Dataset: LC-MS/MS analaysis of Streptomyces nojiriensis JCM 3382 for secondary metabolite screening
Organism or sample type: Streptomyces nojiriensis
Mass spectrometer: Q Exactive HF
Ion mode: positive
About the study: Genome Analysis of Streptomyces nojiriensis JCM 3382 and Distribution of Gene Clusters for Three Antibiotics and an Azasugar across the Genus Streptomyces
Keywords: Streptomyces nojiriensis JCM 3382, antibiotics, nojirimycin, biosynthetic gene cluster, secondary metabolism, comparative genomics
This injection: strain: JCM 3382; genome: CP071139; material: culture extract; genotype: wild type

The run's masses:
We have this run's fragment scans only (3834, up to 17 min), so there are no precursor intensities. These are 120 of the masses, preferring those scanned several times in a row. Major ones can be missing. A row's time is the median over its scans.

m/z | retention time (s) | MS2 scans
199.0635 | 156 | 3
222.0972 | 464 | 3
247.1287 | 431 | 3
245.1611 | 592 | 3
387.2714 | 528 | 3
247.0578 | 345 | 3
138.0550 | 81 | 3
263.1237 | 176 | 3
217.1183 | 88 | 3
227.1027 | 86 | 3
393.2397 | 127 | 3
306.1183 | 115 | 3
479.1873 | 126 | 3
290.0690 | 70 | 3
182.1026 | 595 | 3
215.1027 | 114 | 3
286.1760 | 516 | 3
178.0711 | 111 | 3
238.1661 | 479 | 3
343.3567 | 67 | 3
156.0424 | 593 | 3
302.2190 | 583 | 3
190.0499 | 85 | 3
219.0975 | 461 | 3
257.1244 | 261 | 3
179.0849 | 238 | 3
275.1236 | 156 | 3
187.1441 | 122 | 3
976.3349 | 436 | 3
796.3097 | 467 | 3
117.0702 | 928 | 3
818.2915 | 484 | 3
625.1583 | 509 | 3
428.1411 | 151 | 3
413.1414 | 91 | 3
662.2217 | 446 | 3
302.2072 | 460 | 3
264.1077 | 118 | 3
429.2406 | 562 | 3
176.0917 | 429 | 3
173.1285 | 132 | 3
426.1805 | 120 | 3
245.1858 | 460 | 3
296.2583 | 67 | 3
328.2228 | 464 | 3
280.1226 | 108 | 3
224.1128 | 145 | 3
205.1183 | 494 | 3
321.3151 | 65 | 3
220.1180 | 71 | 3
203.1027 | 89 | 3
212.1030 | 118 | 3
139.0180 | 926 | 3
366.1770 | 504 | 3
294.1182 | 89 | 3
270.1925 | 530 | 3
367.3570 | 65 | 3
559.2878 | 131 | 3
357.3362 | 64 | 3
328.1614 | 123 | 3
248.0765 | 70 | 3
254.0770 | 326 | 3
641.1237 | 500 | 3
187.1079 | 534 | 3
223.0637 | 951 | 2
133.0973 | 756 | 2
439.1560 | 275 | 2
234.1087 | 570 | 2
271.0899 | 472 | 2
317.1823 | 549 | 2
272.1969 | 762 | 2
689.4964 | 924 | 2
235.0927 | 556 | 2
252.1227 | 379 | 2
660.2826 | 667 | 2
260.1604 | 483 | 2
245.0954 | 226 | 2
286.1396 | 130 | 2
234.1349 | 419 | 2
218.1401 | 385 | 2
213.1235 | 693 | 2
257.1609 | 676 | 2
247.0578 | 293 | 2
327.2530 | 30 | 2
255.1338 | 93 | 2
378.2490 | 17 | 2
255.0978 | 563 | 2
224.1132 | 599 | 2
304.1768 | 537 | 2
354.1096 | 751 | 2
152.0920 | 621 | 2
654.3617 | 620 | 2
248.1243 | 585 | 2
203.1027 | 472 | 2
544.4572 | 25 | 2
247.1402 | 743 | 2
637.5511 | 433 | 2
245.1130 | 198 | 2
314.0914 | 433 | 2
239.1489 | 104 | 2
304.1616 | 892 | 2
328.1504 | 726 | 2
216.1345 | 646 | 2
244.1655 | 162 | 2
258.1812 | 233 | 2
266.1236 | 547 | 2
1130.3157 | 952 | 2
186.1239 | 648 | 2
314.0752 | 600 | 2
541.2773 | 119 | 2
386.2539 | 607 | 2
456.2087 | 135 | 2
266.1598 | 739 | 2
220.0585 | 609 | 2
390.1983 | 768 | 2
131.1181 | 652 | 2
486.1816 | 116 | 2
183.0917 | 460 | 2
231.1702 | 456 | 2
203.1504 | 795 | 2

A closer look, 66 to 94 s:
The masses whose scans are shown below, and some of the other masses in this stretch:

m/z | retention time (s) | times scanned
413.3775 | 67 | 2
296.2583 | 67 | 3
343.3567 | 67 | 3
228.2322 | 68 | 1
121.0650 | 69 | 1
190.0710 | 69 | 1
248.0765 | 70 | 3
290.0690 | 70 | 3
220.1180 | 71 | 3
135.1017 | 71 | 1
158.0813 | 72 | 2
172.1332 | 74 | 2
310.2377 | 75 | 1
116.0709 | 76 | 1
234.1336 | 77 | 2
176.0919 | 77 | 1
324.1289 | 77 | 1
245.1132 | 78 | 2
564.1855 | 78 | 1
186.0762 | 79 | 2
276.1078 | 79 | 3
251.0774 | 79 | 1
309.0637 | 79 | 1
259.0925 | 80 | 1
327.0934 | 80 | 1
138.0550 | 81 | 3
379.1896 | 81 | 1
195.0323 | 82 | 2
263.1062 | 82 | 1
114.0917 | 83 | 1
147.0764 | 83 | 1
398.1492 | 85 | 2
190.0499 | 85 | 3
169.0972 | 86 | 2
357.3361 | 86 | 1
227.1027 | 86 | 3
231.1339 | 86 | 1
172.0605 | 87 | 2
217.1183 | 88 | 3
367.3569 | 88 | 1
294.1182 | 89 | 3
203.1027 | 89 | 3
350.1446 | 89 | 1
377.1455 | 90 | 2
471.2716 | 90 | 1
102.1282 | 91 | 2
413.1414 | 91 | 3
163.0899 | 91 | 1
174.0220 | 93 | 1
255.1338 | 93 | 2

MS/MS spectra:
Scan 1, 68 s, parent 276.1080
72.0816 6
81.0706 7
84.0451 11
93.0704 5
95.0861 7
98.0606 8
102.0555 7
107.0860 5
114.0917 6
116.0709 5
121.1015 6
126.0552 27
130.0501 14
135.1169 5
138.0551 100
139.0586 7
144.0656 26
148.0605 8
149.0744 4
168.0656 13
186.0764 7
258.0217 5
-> Likely N-Acetylmuramic Acid, CC(=O)NC1C(O)OC(CO)C(O)C1OC(C)C(=O)O (C11H19NO8, [M+H-H2O]+). Class: Organooxygen compounds.
Peak formulas, by exact mass:
m/z 72.0816 C4H10N+
m/z 81.0706 C6H9+ loss of C5H9NO7
m/z 84.0451 C4H6NO+ loss of C7H12O6
m/z 93.0704 C7H9+ loss of C4H9NO7
m/z 95.0861 C7H11+ loss of C4H7NO7
m/z 98.0606 C5H8NO+ loss of C6H10O6
m/z 102.0555 C4H8NO2+ loss of C7H10O5
m/z 107.0860 C8H11+ loss of C3H7NO7
m/z 114.0917 C6H12NO+ loss of C5H6O6
m/z 116.0709 C5H10NO2+ loss of C6H8O5
m/z 121.1015 C9H13+ loss of C2H5NO7
m/z 126.0552 C6H8NO2+ loss of C5H10O5
m/z 130.0501 C5H8NO3+ loss of C6H10O4
m/z 135.1169 C10H15+ loss of CH3NO7
m/z 138.0551 C7H8NO2+ loss of C4H10O5
m/z 144.0656 C6H10NO3+ loss of C5H8O4
m/z 148.0605 C5H10NO4+ loss of C6H8O3
m/z 168.0656 C8H10NO3+ loss of C3H8O4
m/z 186.0764 C8H12NO4+ loss of C3H6O3
Structure candidates, most likely first:
N-Acetylmuramic Acid, CC(=O)NC1C(O)OC(CO)C(O)C1OC(C)C(=O)O as [M+H-H2O]+ (0.71)
CC(O)=NC1C2OCC(O2)C(O)C1OC(C)C(=O)O as [M+H]+ (0.13)
not listed (0.16)

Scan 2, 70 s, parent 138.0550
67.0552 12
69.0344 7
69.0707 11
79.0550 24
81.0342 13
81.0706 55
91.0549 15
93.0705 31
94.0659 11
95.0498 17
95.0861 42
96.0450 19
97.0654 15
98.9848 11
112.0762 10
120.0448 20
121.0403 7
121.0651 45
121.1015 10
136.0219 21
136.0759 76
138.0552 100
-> Tentative composition C7H8NO2+. Much of the strong signal is not assigned to this ion.

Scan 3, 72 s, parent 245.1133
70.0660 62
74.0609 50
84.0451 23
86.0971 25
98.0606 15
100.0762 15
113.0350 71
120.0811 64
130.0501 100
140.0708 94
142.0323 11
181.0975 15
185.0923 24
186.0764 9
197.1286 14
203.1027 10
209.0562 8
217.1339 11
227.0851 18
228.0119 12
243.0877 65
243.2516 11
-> C10H17N2O5+; most likely C10H16N2O5 as [M+H]+. No structure assigned. Class: Carboxylic acids and derivatives.
Peak formulas, by exact mass:
m/z 70.0660 C4H8N+ loss of C6H9NO5
m/z 74.0609 C3H8NO+ loss of C7H9NO4
m/z 84.0451 C4H6NO+ loss of C6H11NO4
m/z 86.0971 C5H12N+ loss of C5H5NO5
m/z 98.0606 C5H8NO+ loss of C5H9NO4
m/z 100.0762 C5H10NO+ loss of C5H7NO4
m/z 113.0350 C4H5N2O2+ loss of C6H12O3
m/z 120.0811 C8H10N+ loss of C2H7NO5
m/z 130.0501 C5H8NO3+ loss of C5H9NO2
m/z 140.0708 C7H10NO2+ loss of C3H7NO3
m/z 181.0975 C9H13N2O2+ loss of CH2O2 + H2O
m/z 185.0923 C8H13N2O3+ loss of C2H4O2
m/z 186.0764 C8H12NO4+ loss of C2H5NO
m/z 203.1027 C8H15N2O4+ loss of C2H2O

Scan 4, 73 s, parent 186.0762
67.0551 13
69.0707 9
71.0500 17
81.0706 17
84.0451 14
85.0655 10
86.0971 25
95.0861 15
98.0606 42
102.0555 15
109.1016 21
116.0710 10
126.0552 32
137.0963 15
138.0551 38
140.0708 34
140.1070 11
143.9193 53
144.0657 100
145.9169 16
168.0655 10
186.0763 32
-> Composition C8H12NO4+; not identified further.
Peak formulas, by exact mass:
m/z 67.0551 C5H7+ loss of C3H5NO4
m/z 69.0707 C5H9+ loss of C3H3NO4
m/z 71.0500 C4H7O+ loss of C4H5NO3
m/z 81.0706 C6H9+ loss of C2H3NO4
m/z 84.0451 C4H6NO+ loss of C4H6O3
m/z 85.0655 C5H9O+ loss of C3H3NO3
m/z 86.0971 C5H12N+ loss of C3O4
m/z 95.0861 C7H11+ loss of CHNO4
m/z 98.0606 C5H8NO+ loss of C3H4O3
m/z 102.0555 C4H8NO2+ loss of C4H4O2
m/z 116.0710 C5H10NO2+ loss of C3H2O2
m/z 126.0552 C6H8NO2+ loss of C2H4O2
m/z 138.0551 C7H8NO2+ loss of CH4O2
m/z 140.0708 C7H10NO2+ loss of CH2O2
m/z 144.0657 C6H10NO3+ loss of C2H2O
m/z 168.0655 C8H10NO3+ loss of H2O
m/z 186.0763 C8H12NO4+ precursor
Structure candidates for C8H13NO5 [M+H-H2O]+, most likely first:
N2-Acetyl-aminoadipate, CC(=O)NC(CCCC(=O)O)C(=O)O (0.29)
2-[acetyl(methyl)amino]pentanedioic acid, CC(=O)N(C)C(CCC(=O)O)C(=O)O (0.03)
not listed (0.68)

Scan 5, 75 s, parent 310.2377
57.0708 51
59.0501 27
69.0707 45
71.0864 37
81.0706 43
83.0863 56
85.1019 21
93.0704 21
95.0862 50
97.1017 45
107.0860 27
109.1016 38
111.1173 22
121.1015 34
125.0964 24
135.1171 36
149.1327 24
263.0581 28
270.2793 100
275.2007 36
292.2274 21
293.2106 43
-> Composition C18H32NO3+; not identified further.
Peak formulas, by exact mass:
m/z 57.0708 C4H9+
m/z 59.0501 C3H7O+
m/z 69.0707 C5H9+
m/z 71.0864 C5H11+
m/z 81.0706 C6H9+
m/z 83.0863 C6H11+
m/z 85.1019 C6H13+
m/z 93.0704 C7H9+
m/z 95.0862 C7H11+
m/z 97.1017 C7H13+
m/z 107.0860 C8H11+
m/z 109.1016 C8H13+
m/z 111.1173 C8H15+ loss of C10H17NO3
m/z 121.1015 C9H13+ loss of C9H19NO3
m/z 125.0964 C8H13O+ loss of C10H19NO2
m/z 135.1171 C10H15+ loss of C8H17NO3
m/z 149.1327 C11H17+ loss of C7H15NO3
m/z 275.2007 C18H27O2+ loss of H2O + NH3
m/z 292.2274 C18H30NO2+ loss of H2O

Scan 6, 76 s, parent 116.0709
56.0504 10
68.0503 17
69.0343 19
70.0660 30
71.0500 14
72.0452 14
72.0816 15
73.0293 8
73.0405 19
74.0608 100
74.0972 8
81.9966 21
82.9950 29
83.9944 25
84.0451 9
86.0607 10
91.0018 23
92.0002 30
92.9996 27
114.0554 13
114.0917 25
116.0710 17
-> C5H10NO2+; most likely C5H9NO2 as [M+H]+. No structure assigned.
Peak formulas, by exact mass:
m/z 56.0504 C3H6N+ loss of C2H4O2
m/z 68.0503 C4H6N+ loss of CH4O2
m/z 69.0343 C4H5O+ loss of CH5NO
m/z 70.0660 C4H8N+ loss of CH2O2
m/z 71.0500 C4H7O+ loss of CH3NO
m/z 72.0452 C3H6NO+ loss of C2H4O
m/z 72.0816 C4H10N+ loss of CO2
m/z 73.0293 C3H5O2+ loss of C2H5N
m/z 74.0608 C3H8NO+ loss of C2H2O
m/z 84.0451 C4H6NO+ loss of CH4O
m/z 86.0607 C4H8NO+ loss of CH2O
m/z 116.0710 C5H10NO2+ precursor

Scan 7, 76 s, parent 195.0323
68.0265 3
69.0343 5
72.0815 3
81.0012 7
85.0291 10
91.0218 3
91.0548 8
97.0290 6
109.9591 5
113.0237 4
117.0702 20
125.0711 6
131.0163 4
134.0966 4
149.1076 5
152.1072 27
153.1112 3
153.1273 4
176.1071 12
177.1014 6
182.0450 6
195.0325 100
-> Precursor loses CH2O2 + H2O to 131.0163. Small ions: 91.0548 C7H7+, 85.0291 C4H5O2+. No formula scored well. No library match.

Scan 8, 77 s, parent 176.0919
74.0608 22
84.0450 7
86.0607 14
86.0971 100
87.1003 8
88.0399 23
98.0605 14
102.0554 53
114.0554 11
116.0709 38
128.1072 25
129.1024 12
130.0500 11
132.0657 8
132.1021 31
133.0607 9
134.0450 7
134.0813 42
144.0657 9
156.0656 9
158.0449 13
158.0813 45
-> C7H14NO4+; most likely C7H13NO4 as [M+H]+. No structure assigned. Class: Carboxylic acids and derivatives.
Peak formulas, by exact mass:
m/z 74.0608 C3H8NO+ loss of C4H6O3
m/z 84.0450 C4H6NO+ loss of C3H8O3
m/z 86.0607 C4H8NO+ loss of C3H6O3
m/z 86.0971 C5H12N+ loss of C2H2O4
m/z 88.0399 C3H6NO2+ loss of C4H8O2
m/z 98.0605 C5H8NO+ loss of C2H6O3
m/z 102.0554 C4H8NO2+ loss of C3H6O2
m/z 114.0554 C5H8NO2+ loss of C2H6O2
m/z 116.0709 C5H10NO2+ loss of C2H4O2
m/z 130.0500 C5H8NO3+ loss of C2H6O
m/z 132.0657 C5H10NO3+ loss of C2H4O
m/z 132.1021 C6H14NO2+ loss of CO2
m/z 134.0450 C4H8NO4+ loss of C3H6
m/z 134.0813 C5H12NO3+ loss of C2H2O
m/z 144.0657 C6H10NO3+ loss of CH4O
m/z 158.0813 C7H12NO3+ loss of H2O

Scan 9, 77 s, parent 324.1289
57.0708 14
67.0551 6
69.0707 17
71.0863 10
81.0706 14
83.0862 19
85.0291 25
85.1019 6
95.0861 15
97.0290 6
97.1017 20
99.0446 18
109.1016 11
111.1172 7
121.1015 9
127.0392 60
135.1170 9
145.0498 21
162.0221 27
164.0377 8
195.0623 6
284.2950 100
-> Tentative composition C12H22NO9+. This ion alone may not settle the call.
Peak formulas, by exact mass:
m/z 57.0708 C4H9+
m/z 67.0551 C5H7+
m/z 69.0707 C5H9+
m/z 71.0863 C5H11+
m/z 81.0706 C6H9+
m/z 83.0862 C6H11+
m/z 85.0291 C4H5O2+
m/z 85.1019 C6H13+
m/z 95.0861 C7H11+
m/z 97.0290 C5H5O2+
m/z 97.1017 C7H13+
m/z 99.0446 C5H7O2+
m/z 109.1016 C8H13+
m/z 111.1172 C8H15+
m/z 121.1015 C9H13+
m/z 127.0392 C6H7O3+ loss of C6H15NO6
m/z 135.1170 C10H15+ loss of C2H7NO9
m/z 145.0498 C6H9O4+ loss of C6H13NO5

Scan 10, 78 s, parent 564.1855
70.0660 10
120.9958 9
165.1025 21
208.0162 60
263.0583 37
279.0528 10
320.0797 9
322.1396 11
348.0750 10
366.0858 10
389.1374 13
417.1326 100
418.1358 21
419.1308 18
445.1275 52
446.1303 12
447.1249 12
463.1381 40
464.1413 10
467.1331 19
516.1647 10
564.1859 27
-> Small ions: 165.1025 C9H13N2O+. No formula scored well. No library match.

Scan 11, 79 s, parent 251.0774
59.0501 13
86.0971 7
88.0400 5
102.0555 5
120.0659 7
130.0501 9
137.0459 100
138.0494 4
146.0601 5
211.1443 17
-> Tentative composition C10H11N4O4+.
Peak formulas, by exact mass:
m/z 59.0501 C3H7O+ loss of C7H4N4O3
m/z 88.0400 C3H6NO2+ loss of C7H5N3O2
m/z 102.0555 C4H8NO2+ loss of C6H3N3O2
m/z 130.0501 C5H8NO3+ loss of C5H3N3O
m/z 137.0459 C5H5N4O+ loss of C5H6O3
m/z 146.0601 C9H8NO+ loss of CH3N3O3

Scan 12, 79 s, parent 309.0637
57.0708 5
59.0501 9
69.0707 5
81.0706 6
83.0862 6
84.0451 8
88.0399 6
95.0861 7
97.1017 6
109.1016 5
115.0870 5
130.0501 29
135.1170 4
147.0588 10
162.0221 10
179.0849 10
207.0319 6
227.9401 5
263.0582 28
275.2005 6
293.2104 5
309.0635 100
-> Precursor loses CH2O2 to 263.0582. Small ions: 130.0501 C5H8NO3+, 109.1016 C8H13+, 97.1017 C7H13+, 95.0861 C7H11+, 88.0399 C3H6NO2+, 84.0451 C4H6NO+, 83.0862 C6H11+. No formula scored well. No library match.

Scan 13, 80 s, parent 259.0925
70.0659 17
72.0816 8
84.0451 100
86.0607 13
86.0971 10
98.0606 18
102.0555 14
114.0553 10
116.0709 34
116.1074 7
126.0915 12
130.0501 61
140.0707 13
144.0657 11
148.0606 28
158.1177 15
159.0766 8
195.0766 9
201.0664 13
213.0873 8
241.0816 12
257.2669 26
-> Composition C10H15N2O6+; not identified further. Class: Carboxylic acids and derivatives.
Peak formulas, by exact mass:
m/z 70.0659 C4H8N+ loss of C6H7NO6
m/z 72.0816 C4H10N+ loss of C6H5NO6
m/z 84.0451 C4H6NO+ loss of C6H9NO5
m/z 86.0607 C4H8NO+ loss of C6H7NO5
m/z 86.0971 C5H12N+ loss of C5H3NO6
m/z 98.0606 C5H8NO+ loss of C5H7NO5
m/z 102.0555 C4H8NO2+ loss of C6H7NO4
m/z 114.0553 C5H8NO2+ loss of C5H7NO4
m/z 116.0709 C5H10NO2+ loss of C5H5NO4
m/z 126.0915 C7H12NO+ loss of C3H3NO5
m/z 130.0501 C5H8NO3+ loss of C5H7NO3
m/z 140.0707 C7H10NO2+ loss of C3H5NO4
m/z 144.0657 C6H10NO3+ loss of C4H5NO3
m/z 148.0606 C5H10NO4+ loss of C5H5NO2
m/z 159.0766 C6H11N2O3+ loss of C4H4O3
m/z 195.0766 C9H11N2O3+ loss of CH2O2 + H2O
m/z 213.0873 C9H13N2O4+ loss of CH2O2
m/z 241.0816 C10H13N2O5+ loss of H2O

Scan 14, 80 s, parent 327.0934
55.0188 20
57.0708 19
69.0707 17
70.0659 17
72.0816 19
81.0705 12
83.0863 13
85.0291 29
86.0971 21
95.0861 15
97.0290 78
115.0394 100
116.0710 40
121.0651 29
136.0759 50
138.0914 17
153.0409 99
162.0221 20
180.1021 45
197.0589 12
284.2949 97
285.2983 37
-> Small ions: 138.0914 C8H12NO+, 136.0759 C8H10NO+, 121.0651 C8H9O+, 116.0710 C5H10NO2+, 115.0394 C5H7O3+, 97.0290 C5H5O2+, 95.0861 C7H11+, 86.0971 C5H12N+, 85.0291 C4H5O2+, 81.0705 C6H9+. No formula scored well. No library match.

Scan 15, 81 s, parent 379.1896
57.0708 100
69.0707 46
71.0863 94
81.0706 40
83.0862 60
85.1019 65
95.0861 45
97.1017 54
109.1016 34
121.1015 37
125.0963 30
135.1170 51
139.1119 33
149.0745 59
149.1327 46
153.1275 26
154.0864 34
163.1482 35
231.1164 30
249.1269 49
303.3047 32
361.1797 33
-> Precursor loses H2O to 361.1797. Small ions: 163.1482 C12H19+, 154.0864 C8H12NO2+, 153.1275 C10H17O+, 149.1327 C11H17+, 139.1119 C9H15O+, 135.1170 C10H15+, 125.0963 C8H13O+, 121.1015 C9H13+, 109.1016 C8H13+, 97.1017 C7H13+, 95.0861 C7H11+, 85.1019 C6H13+, 83.0862 C6H11+. No formula scored well. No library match.

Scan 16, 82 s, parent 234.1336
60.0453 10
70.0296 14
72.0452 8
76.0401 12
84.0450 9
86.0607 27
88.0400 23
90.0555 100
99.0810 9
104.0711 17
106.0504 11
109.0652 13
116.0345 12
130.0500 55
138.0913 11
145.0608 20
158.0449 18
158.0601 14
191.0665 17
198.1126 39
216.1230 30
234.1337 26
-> C10H20NO5+; most likely C10H19NO5 as [M+H]+. No structure assigned.
Peak formulas, by exact mass:
m/z 60.0453 C2H6NO+ loss of C8H14O4
m/z 70.0296 C3H4NO+ loss of C7H16O4
m/z 72.0452 C3H6NO+ loss of C7H14O4
m/z 76.0401 C2H6NO2+ loss of C8H14O3
m/z 84.0450 C4H6NO+ loss of C6H14O4
m/z 86.0607 C4H8NO+ loss of C6H12O4
m/z 88.0400 C3H6NO2+ loss of C7H14O3
m/z 90.0555 C3H8NO2+ loss of C7H12O3
m/z 99.0810 C6H11O+ loss of C4H9NO4
m/z 104.0711 C4H10NO2+ loss of C6H10O3
m/z 106.0504 C3H8NO3+ loss of C7H12O2
m/z 109.0652 C7H9O+
m/z 116.0345 C4H6NO3+ loss of C6H14O2
m/z 130.0500 C5H8NO3+ loss of C5H12O2
m/z 138.0913 C8H12NO+
m/z 198.1126 C10H16NO3+ loss of 2 H2O
m/z 216.1230 C10H18NO4+ loss of H2O
m/z 234.1337 C10H20NO5+ precursor
Structure candidates for C10H19NO5 [M+H]+, most likely first:
CC(O)C(C)(C)C(O)C(=O)NCCC(=O)O (0.21)
not listed (0.79)

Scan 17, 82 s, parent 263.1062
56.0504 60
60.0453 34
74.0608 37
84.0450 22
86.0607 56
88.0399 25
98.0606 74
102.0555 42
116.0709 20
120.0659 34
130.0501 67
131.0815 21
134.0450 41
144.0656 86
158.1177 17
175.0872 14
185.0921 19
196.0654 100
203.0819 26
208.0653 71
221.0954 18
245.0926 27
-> C10H19N2O4S+; most likely C10H18N2O4S as [M+H]+. No structure assigned. Class: Carboxylic acids and derivatives.
Peak formulas, by exact mass:
m/z 56.0504 C3H6N+
m/z 60.0453 C2H6NO+
m/z 74.0608 C3H8NO+ loss of C7H11NO3S
m/z 84.0450 C4H6NO+ loss of C6H13NO3S
m/z 86.0607 C4H8NO+ loss of C6H11NO3S
m/z 88.0399 C3H6NO2+ loss of C7H13NO2S
m/z 98.0606 C5H8NO+ loss of C5H11NO3S
m/z 102.0555 C4H8NO2+ loss of C6H11NO2S
m/z 116.0709 C5H10NO2+ loss of C5H9NO2S
m/z 120.0659 C4H10NO3+ loss of C6H9NOS
m/z 130.0501 C5H8NO3+ loss of C5H11NOS
m/z 131.0815 C5H11N2O2+ loss of C5H8O2S
m/z 134.0450 C4H8NO4+ loss of C6H11NS
m/z 144.0656 C6H10NO3+ loss of C4H9NOS
m/z 158.1177 C8H16NO2+ loss of C2H3NO2S
m/z 175.0872 C10H11N2O+
m/z 185.0921 C8H13N2O3+ loss of C2H6OS
m/z 208.0653 C7H14NO4S+ loss of C3H5N
m/z 221.0954 C8H17N2O3S+ loss of C2H2O

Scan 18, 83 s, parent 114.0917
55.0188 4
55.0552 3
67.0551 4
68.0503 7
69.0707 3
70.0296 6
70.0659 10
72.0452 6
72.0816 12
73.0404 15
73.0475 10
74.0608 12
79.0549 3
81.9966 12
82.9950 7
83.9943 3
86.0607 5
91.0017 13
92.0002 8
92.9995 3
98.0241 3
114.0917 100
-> Tentative composition C6H12NO+.
Peak formulas, by exact mass:
m/z 55.0188 C3H3O+ loss of C3H9N
m/z 55.0552 C4H7+ loss of C2H5NO
m/z 67.0551 C5H7+ loss of CH5NO
m/z 68.0503 C4H6N+ loss of C2H6O
m/z 69.0707 C5H9+ loss of CH3NO
m/z 70.0296 C3H4NO+ loss of C3H8
m/z 70.0659 C4H8N+ loss of C2H4O
m/z 72.0452 C3H6NO+ loss of C3H6
m/z 72.0816 C4H10N+ loss of C2H2O
m/z 74.0608 C3H8NO+ loss of C3H4
m/z 79.0549 C6H7+ loss of H2O + NH3
m/z 86.0607 C4H8NO+ loss of C2H4
m/z 114.0917 C6H12NO+ precursor

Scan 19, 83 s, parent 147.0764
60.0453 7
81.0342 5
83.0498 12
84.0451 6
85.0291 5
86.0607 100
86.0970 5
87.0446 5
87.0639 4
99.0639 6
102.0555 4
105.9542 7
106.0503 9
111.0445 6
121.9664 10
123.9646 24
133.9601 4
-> C5H11N2O3+; most likely C5H10N2O3 as [M+H]+. No structure assigned.
Peak formulas, by exact mass:
m/z 60.0453 C2H6NO+ loss of C3H5NO2
m/z 84.0451 C4H6NO+ loss of CH5NO2
m/z 85.0291 C4H5O2+ loss of CH6N2O
m/z 86.0607 C4H8NO+ loss of CH3NO2
m/z 87.0446 C4H7O2+ loss of CH4N2O
m/z 102.0555 C4H8NO2+ loss of CH3NO
m/z 106.0503 C3H8NO3+ loss of C2H3N
Structure candidates for C5H10N2O3 [M+H]+, most likely first:
4-Ureido-butyric acid, NC(=O)NCCCC(=O)O (0.31)
not listed (0.69)

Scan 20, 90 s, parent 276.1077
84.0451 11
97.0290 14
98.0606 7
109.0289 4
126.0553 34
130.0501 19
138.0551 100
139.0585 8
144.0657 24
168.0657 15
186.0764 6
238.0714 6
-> Composition C11H18NO7+; not identified further. Class: Organooxygen compounds.
Peak formulas, by exact mass:
m/z 84.0451 C4H6NO+ loss of C7H12O6
m/z 97.0290 C5H5O2+ loss of C6H13NO5
m/z 98.0606 C5H8NO+ loss of C6H10O6
m/z 109.0289 C6H5O2+ loss of C5H13NO5
m/z 126.0553 C6H8NO2+ loss of C5H10O5
m/z 130.0501 C5H8NO3+ loss of C6H10O4
m/z 138.0551 C7H8NO2+ loss of C4H10O5
m/z 144.0657 C6H10NO3+ loss of C5H8O4
m/z 168.0657 C8H10NO3+ loss of C3H8O4
m/z 186.0764 C8H12NO4+ loss of C3H6O3

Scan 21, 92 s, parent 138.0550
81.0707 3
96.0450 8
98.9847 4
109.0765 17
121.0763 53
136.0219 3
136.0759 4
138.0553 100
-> Tentative composition C7H8NO2+.

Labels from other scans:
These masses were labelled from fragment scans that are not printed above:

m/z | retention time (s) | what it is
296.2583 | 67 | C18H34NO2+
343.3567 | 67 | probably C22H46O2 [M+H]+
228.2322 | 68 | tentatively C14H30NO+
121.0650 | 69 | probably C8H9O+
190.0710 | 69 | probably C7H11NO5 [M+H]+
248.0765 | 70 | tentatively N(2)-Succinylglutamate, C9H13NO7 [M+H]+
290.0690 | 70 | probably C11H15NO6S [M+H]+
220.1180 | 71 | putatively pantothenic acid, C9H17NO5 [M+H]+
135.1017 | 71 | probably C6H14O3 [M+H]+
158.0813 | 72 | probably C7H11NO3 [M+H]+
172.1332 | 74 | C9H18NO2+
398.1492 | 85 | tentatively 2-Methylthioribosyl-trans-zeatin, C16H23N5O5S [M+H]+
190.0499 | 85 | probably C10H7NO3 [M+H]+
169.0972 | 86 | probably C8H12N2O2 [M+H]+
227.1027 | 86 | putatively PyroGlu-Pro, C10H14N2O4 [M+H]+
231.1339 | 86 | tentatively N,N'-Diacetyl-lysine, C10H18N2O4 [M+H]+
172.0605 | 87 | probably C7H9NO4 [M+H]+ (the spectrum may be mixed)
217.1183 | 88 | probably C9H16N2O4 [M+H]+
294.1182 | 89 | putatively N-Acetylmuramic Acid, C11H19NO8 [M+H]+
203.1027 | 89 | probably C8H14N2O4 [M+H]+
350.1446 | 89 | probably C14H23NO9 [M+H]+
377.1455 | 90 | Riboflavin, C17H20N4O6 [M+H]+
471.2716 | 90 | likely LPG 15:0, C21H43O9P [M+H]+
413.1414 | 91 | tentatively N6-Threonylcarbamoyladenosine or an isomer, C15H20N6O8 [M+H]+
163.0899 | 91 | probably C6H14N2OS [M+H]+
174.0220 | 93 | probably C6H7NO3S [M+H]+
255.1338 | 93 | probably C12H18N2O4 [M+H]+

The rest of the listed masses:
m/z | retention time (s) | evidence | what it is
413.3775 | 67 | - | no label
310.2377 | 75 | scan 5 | C18H32NO3+
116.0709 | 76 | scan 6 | probably C5H9NO2 [M+H]+
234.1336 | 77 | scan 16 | probably C10H19NO5 [M+H]+
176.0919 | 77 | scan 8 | probably C7H13NO4 [M+H]+
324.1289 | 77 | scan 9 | tentatively C12H22NO9+
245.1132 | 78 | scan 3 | probably C10H16N2O5 [M+H]+
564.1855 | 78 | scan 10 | no label
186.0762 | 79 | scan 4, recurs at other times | C8H12NO4+ (perhaps background, or a peak's tail)
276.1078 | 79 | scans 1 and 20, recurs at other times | likely N-Acetylmuramic Acid, C11H19NO8 [M+H-H2O]+ (perhaps background, or a peak's tail)
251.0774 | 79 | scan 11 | tentatively C10H11N4O4+
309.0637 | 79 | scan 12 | no label
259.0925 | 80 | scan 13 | C10H15N2O6+
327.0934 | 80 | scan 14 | no label
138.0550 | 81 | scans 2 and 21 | tentatively C7H8NO2+ (the spectrum may be mixed)
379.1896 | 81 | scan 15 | no label
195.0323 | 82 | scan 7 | no label
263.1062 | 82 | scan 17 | probably C10H18N2O4S [M+H]+
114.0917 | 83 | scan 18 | tentatively C6H12NO+
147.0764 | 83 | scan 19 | probably C5H10N2O3 [M+H]+
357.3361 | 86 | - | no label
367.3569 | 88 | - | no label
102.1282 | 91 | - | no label